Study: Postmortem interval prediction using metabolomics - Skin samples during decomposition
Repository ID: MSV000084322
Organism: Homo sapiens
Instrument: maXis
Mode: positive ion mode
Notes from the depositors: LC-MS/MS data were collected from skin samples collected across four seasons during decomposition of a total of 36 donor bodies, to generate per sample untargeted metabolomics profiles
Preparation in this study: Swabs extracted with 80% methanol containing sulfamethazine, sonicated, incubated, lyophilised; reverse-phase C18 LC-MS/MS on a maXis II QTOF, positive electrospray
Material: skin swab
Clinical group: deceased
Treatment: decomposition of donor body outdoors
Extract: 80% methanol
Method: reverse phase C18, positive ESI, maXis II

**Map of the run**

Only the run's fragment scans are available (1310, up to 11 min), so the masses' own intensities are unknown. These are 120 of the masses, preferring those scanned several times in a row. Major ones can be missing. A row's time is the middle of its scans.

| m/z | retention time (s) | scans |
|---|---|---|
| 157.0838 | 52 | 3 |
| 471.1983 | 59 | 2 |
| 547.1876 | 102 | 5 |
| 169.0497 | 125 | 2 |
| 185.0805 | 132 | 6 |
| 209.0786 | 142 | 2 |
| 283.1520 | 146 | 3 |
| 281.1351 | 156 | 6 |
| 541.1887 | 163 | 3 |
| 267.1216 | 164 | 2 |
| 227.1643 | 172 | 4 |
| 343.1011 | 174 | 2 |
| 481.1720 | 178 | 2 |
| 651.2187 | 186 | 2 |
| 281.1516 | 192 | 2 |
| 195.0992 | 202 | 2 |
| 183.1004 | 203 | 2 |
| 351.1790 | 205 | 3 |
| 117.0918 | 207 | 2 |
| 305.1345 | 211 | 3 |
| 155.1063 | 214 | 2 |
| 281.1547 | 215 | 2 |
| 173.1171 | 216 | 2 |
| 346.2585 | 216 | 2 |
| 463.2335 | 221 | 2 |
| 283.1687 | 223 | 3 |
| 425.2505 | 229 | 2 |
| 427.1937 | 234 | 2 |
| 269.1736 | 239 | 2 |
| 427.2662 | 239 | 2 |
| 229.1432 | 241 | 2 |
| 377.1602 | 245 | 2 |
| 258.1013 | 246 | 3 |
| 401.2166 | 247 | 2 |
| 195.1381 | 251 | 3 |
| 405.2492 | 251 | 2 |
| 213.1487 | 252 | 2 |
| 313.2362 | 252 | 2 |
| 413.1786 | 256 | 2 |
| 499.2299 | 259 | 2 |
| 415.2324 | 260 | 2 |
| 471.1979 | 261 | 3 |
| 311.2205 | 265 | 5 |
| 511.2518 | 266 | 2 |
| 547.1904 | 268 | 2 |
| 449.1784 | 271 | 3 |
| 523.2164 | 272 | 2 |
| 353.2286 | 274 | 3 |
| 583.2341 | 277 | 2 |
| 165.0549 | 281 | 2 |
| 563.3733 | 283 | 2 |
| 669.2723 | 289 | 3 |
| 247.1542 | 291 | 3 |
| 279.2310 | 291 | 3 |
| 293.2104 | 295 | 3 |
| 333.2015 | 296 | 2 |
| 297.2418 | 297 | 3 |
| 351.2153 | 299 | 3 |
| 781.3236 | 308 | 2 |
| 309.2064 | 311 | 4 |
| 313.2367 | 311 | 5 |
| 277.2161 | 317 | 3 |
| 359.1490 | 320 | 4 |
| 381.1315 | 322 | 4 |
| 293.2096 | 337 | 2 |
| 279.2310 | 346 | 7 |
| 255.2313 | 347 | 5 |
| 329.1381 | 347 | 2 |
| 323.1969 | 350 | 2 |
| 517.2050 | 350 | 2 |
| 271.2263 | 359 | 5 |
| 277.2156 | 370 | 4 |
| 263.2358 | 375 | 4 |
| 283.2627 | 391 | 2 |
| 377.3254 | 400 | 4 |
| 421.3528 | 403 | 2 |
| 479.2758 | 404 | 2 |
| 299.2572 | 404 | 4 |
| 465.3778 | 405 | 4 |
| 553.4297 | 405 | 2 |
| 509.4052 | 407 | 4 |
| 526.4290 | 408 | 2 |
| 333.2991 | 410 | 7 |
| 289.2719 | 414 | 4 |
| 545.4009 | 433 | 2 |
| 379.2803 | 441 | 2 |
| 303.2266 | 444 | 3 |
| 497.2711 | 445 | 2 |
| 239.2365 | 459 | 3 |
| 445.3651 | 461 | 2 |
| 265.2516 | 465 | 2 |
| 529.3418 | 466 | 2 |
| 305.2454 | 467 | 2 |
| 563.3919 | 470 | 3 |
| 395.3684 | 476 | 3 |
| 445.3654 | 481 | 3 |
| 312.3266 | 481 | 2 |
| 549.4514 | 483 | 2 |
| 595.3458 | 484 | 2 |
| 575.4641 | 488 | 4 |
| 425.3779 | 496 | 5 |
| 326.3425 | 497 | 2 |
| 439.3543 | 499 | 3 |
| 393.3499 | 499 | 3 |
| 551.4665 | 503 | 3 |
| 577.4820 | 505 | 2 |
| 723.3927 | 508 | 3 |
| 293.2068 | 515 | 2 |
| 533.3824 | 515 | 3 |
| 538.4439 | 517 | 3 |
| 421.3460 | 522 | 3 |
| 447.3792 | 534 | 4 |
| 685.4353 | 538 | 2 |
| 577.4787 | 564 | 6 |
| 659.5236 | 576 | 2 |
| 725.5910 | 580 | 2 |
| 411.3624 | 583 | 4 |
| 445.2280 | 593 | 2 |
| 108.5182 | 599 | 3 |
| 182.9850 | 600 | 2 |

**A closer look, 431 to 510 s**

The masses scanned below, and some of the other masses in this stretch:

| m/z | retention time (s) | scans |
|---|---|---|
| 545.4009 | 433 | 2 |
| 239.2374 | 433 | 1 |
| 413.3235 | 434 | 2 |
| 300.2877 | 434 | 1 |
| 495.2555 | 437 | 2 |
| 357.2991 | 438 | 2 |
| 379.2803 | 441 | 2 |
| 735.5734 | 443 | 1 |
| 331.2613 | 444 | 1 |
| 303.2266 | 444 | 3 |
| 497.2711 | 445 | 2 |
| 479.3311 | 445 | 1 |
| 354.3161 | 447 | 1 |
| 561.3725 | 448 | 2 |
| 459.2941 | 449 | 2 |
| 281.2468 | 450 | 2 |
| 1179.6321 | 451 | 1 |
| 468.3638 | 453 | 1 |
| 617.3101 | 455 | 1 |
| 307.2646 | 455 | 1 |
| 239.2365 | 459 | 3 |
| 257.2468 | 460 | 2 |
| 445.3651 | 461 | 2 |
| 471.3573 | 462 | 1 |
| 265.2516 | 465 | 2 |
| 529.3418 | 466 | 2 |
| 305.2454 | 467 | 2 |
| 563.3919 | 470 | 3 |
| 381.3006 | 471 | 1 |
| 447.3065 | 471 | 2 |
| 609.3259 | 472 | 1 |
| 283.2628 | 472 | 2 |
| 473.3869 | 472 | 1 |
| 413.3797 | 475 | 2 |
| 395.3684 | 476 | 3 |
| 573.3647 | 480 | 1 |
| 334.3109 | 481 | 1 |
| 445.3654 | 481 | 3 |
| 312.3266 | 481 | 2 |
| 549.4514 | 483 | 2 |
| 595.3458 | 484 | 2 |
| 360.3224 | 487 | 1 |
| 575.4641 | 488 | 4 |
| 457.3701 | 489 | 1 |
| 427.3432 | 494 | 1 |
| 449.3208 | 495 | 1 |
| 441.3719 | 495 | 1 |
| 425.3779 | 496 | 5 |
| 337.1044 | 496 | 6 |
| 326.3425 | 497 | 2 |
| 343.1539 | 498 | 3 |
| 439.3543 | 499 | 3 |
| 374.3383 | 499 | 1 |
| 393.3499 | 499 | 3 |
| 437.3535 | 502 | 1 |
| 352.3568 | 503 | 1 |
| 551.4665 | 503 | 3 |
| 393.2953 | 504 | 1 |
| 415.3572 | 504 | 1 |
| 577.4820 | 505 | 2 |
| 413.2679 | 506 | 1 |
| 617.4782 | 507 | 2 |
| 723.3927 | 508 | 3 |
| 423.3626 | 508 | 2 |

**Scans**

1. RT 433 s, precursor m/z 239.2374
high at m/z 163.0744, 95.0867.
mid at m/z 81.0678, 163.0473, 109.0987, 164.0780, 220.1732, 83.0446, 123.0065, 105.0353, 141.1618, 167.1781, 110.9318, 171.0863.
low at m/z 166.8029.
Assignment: Tentative composition C16H31O+. Possibly formed in the source. Much of the strong signal is not assigned to this ion.

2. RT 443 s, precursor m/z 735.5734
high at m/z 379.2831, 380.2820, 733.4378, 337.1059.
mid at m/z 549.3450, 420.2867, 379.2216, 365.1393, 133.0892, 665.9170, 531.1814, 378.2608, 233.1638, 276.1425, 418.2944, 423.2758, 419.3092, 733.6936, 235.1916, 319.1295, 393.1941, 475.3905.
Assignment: Tentative composition C42H80NaO8+. This scan alone may not settle the call.

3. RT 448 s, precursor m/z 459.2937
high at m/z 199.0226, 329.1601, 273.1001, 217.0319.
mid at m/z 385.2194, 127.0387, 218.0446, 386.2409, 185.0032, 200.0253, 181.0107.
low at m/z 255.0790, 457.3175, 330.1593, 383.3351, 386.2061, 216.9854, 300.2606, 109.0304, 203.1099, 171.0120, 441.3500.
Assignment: C24H43O8+; most likely C24H42O8 as [M+H]+. No structure assigned. Confidence 0.93. Class: Carboxylic acids and derivatives.
Annotated peaks:
127.0387 C6H7O3+
199.0226 C8H7O6+
273.1001 C12H17O7+
329.1601 C16H25O7+
385.2194 C20H33O7+
Possible structures for C24H42O8 [M+H]+ (probability):
tetrabutyl butane-1,2,3,4-tetracarboxylate, CCCCOC(=O)CC(C(=O)OCCCC)C(CC(=O)OCCCC)C(=O)OCCCC 40%
tetrakis(2-methylpropyl) butane-1,2,3,4-tetracarboxylate, CC(C)COC(=O)CC(C(=O)OCC(C)C)C(CC(=O)OCC(C)C)C(=O)OCC(C)C 10%
tetrabutan-2-yl butane-1,2,3,4-tetracarboxylate, CCC(C)OC(=O)CC(C(=O)OC(C)CC)C(CC(=O)OC(C)CC)C(=O)OC(C)CC 4%
tetrabutyl butane-1,2,2,4-tetracarboxylate, CCCCOC(=O)CCC(CC(=O)OCCCC)(C(=O)OCCCC)C(=O)OCCCC 4%
none of these 42%

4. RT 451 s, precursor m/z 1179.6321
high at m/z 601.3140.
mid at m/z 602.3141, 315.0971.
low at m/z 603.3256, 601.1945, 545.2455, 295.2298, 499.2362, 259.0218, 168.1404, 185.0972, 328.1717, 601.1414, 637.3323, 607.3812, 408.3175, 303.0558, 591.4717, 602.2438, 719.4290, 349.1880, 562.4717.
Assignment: Tentative composition C56H102NaO20P2+. This ion alone may not settle the call. Much of the strong signal is not assigned to this ion.

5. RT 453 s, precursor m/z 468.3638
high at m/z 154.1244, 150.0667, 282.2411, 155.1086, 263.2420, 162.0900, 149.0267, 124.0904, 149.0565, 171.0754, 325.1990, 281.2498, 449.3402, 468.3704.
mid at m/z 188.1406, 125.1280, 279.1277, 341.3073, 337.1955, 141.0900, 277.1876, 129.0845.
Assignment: Small ions: 155.1086 C9H15O2+, 154.1244 C9H16NO+.

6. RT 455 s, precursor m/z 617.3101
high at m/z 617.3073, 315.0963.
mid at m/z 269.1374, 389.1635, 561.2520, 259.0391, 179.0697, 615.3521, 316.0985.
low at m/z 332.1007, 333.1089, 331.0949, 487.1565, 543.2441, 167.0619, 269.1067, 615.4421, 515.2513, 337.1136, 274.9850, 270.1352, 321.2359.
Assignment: Losses from the precursor: C4H8 to 561.2520.

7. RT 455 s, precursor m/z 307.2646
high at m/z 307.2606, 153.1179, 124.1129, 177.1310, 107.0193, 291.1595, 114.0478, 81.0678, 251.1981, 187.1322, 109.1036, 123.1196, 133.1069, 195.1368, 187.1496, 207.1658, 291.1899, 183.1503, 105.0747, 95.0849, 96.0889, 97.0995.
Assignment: Tentative composition C20H35O2+. This scan alone may not settle the call. Much of the strong signal is not assigned to this ion.

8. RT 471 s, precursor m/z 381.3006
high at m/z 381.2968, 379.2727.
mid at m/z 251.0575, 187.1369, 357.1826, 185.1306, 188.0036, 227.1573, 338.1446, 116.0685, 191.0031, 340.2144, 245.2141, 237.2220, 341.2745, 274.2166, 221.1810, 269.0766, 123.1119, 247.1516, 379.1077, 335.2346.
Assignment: Composition C21H42NaO4+; not identified further. This ion alone may not settle the call. Much of the strong signal is not assigned to this ion.

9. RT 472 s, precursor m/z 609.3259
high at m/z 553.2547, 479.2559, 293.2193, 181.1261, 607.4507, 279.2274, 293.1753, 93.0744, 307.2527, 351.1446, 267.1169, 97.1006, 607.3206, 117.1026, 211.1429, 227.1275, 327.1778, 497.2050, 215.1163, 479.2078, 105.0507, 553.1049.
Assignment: Small ions: 117.1026 C5H13N2O+, 97.1006 C7H13+.

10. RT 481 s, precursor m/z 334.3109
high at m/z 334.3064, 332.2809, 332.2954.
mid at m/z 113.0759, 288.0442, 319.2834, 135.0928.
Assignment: Tentative composition C20H41NNaO+. This ion alone may not settle the call.

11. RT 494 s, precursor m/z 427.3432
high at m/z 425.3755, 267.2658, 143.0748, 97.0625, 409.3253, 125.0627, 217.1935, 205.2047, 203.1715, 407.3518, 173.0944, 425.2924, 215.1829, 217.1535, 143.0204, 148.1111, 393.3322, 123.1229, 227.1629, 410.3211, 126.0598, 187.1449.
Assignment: Tentative composition C25H47O5+. This scan alone may not settle the call. Much of the strong signal is not assigned to this ion.

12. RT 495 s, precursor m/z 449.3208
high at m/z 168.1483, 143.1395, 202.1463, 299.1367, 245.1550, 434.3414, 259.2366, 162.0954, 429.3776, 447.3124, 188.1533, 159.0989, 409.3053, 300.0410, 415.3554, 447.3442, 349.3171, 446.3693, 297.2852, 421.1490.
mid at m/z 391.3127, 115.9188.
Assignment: Composition C25H46NaO5+; not identified further. This ion alone may not settle the call.

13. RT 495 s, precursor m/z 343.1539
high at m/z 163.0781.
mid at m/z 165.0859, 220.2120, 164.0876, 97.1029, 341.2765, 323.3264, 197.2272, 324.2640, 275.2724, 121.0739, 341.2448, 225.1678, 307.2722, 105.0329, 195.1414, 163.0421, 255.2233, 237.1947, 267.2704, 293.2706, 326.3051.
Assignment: Tentative composition C20H23O5+. Much of the strong signal is not assigned to this ion.

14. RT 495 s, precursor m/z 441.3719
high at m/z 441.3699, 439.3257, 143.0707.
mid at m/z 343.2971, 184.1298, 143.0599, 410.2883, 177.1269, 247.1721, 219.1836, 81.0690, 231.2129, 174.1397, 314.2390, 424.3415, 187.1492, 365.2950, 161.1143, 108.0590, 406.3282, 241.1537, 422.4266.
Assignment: Tentative composition C30H49O2+. This scan alone may not settle the call.

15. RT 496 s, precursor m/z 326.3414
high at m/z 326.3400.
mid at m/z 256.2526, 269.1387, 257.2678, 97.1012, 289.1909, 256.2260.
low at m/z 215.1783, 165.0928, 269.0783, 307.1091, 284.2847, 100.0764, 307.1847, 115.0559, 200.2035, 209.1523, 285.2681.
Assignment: Tentative composition C21H44NO+. This scan alone may not settle the call.

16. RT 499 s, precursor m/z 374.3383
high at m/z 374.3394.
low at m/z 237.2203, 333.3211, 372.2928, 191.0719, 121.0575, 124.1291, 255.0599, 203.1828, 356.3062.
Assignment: Tentative composition C25H44NO+. This scan alone may not settle the call.

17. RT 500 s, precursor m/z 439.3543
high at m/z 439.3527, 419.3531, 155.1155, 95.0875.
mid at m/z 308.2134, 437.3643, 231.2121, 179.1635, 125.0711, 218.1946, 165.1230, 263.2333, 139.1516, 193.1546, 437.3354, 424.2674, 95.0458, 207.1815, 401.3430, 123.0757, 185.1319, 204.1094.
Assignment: Tentative composition C30H47O2+. This scan alone may not settle the call. Much of the strong signal is not assigned to this ion.

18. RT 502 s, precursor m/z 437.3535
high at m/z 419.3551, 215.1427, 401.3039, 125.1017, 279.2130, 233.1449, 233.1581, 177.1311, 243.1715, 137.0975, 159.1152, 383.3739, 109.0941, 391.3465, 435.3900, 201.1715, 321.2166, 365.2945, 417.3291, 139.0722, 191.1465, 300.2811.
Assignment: Losses from the precursor: CH2O2 to 391.3465.

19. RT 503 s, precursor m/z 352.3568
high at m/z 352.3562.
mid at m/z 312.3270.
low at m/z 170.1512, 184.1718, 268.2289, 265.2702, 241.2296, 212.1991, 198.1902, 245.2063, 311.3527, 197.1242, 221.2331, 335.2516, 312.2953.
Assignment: Tentatively amylamine-C18:1, CCCCCCCCC=CCCCCCCCC(=O)NCCCCC or a related isomer (C23H45NO, [M+H]+).

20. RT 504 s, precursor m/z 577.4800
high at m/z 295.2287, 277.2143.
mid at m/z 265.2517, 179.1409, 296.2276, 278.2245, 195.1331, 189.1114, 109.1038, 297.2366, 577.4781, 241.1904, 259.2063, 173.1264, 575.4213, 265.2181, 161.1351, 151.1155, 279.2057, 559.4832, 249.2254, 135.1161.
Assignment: Tentative composition C36H65O5+. This scan alone may not settle the call. Confidence 0.86.
Annotated peaks:
135.1161 C10H15+
189.1114 C9H17O4+
259.2063 C18H27O+
265.2181 C17H29O2+
265.2517 C18H33O+
277.2143 C18H29O2+
295.2287 C18H31O3+
577.4781 C36H65O5+ (precursor)

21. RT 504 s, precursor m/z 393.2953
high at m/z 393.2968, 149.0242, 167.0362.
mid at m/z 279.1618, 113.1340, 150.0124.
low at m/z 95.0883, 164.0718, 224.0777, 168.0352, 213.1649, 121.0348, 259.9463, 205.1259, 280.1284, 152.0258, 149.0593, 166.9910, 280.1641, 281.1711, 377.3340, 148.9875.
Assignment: Tentative composition C24H41O4+. This scan alone may not settle the call. Confidence 0.85.
Annotated peaks:
113.1340 C8H17+
149.0242 C8H5O3+
149.0593 C9H9O2+
213.1649 C16H21+
279.1618 C16H23O4+
393.2968 C24H41O4+ (precursor)

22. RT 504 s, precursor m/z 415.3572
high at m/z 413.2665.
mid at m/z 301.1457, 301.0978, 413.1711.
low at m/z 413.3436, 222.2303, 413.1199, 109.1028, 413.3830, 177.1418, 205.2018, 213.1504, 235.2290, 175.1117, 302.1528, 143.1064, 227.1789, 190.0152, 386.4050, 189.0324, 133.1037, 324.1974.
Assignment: Tentative composition C28H47O2+. This scan alone may not settle the call. Much of the strong signal is not assigned to this ion.

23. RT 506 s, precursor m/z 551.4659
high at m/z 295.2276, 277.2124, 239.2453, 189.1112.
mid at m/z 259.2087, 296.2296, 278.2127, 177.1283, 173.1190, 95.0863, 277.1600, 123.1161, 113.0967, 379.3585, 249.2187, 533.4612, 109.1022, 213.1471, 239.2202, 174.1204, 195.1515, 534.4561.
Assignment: Composition C34H63O5+; not identified further. Confidence 0.93.
Annotated peaks:
95.0863 C7H11+
109.1022 C8H13+
113.0967 C7H13O+
123.1161 C9H15+
173.1190 C9H17O3+
177.1283 C12H17O+
189.1112 C9H17O4+
213.1471 C12H21O3+
249.2187 C17H29O+
259.2087 C18H27O+
295.2276 C18H31O3+
379.3585 C25H47O2+
533.4612 C34H61O4+

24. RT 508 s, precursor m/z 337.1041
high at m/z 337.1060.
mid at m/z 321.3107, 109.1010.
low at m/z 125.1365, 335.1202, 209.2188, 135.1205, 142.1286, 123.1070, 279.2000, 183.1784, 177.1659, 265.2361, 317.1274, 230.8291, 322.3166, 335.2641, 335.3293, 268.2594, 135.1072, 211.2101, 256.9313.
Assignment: Composition C18H18NaO5+; not identified further. This ion alone may not settle the call.

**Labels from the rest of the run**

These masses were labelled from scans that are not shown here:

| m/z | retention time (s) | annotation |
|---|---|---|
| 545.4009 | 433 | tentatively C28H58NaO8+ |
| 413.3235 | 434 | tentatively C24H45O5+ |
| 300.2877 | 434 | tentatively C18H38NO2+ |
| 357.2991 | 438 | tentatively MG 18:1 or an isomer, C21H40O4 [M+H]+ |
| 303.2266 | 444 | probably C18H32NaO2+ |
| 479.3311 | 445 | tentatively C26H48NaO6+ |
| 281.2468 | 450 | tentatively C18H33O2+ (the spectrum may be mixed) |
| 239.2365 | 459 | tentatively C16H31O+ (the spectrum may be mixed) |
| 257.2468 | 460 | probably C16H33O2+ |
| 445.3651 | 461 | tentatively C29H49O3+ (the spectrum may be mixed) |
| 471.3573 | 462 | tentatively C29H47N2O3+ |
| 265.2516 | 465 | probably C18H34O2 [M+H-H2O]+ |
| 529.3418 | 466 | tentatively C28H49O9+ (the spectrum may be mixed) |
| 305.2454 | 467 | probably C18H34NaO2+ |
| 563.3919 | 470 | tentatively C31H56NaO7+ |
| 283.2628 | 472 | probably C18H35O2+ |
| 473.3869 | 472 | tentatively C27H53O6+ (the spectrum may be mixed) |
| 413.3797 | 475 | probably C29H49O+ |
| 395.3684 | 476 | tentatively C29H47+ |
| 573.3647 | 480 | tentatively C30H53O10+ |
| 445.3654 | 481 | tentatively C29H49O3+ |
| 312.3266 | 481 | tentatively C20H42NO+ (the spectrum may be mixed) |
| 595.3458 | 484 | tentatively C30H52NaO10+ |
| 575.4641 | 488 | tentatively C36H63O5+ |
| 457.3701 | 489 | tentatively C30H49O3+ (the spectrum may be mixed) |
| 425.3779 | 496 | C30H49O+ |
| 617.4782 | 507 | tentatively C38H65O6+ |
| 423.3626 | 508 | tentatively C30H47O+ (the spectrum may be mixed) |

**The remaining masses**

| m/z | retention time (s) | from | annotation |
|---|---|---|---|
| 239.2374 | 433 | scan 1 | tentatively C16H31O+ (the spectrum may be mixed) |
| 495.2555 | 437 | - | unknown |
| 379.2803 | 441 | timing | probably [M+Na]+ of the molecule that gives 357.2991 (tentatively MG 18:1 or an isomer) |
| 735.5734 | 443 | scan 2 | tentatively C42H80NaO8+ |
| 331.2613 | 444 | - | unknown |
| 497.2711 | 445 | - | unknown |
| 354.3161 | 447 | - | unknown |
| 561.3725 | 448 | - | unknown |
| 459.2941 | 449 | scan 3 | probably C24H42O8 [M+H]+ |
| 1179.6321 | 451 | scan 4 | tentatively C56H102NaO20P2+ (the spectrum may be mixed) |
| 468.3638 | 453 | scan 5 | unknown |
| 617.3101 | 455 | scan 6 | unknown |
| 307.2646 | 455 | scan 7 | tentatively C20H35O2+ (the spectrum may be mixed) |
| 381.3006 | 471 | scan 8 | probably C21H42NaO4+ (the spectrum may be mixed) |
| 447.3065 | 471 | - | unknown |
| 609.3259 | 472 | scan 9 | unknown |
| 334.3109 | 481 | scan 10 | tentatively C20H41NNaO+ |
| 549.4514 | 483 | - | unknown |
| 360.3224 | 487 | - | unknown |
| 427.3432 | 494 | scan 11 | tentatively C25H47O5+ (the spectrum may be mixed) |
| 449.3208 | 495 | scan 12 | probably C25H46NaO5+ |
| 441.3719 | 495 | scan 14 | tentatively C30H49O2+ |
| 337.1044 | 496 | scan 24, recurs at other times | probably C18H18NaO5+ (perhaps background, or a peak's tail) |
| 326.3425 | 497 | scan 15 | tentatively C21H44NO+ |
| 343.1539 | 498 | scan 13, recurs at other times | tentatively C20H23O5+ (the spectrum may be mixed) (perhaps background, or a peak's tail) |
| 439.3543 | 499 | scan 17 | tentatively C30H47O2+ (the spectrum may be mixed) |
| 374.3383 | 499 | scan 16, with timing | tentatively C25H44NO+, though it may just be [M+Na]+ of the molecule that gives 352.3568 (tentatively amylamine-C18:1 or an isomer), usually a lab contaminant |
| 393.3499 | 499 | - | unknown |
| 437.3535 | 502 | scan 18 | unknown |
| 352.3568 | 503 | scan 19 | tentatively amylamine-C18:1 or an isomer, C23H45NO [M+H]+, usually a lab contaminant |
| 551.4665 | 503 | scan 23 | C34H63O5+ |
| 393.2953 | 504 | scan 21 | tentatively C24H41O4+ |
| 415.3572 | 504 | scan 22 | tentatively C28H47O2+ (the spectrum may be mixed) |
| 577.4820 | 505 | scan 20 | tentatively C36H65O5+ |
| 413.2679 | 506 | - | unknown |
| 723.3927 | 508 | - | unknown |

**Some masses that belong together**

- At 438 s, 2 masses probably come from one molecule, tentatively MG 18:1 or an isomer (C21H40O4): 357.2991 [M+H]+ and 379.2803 [M+Na]+.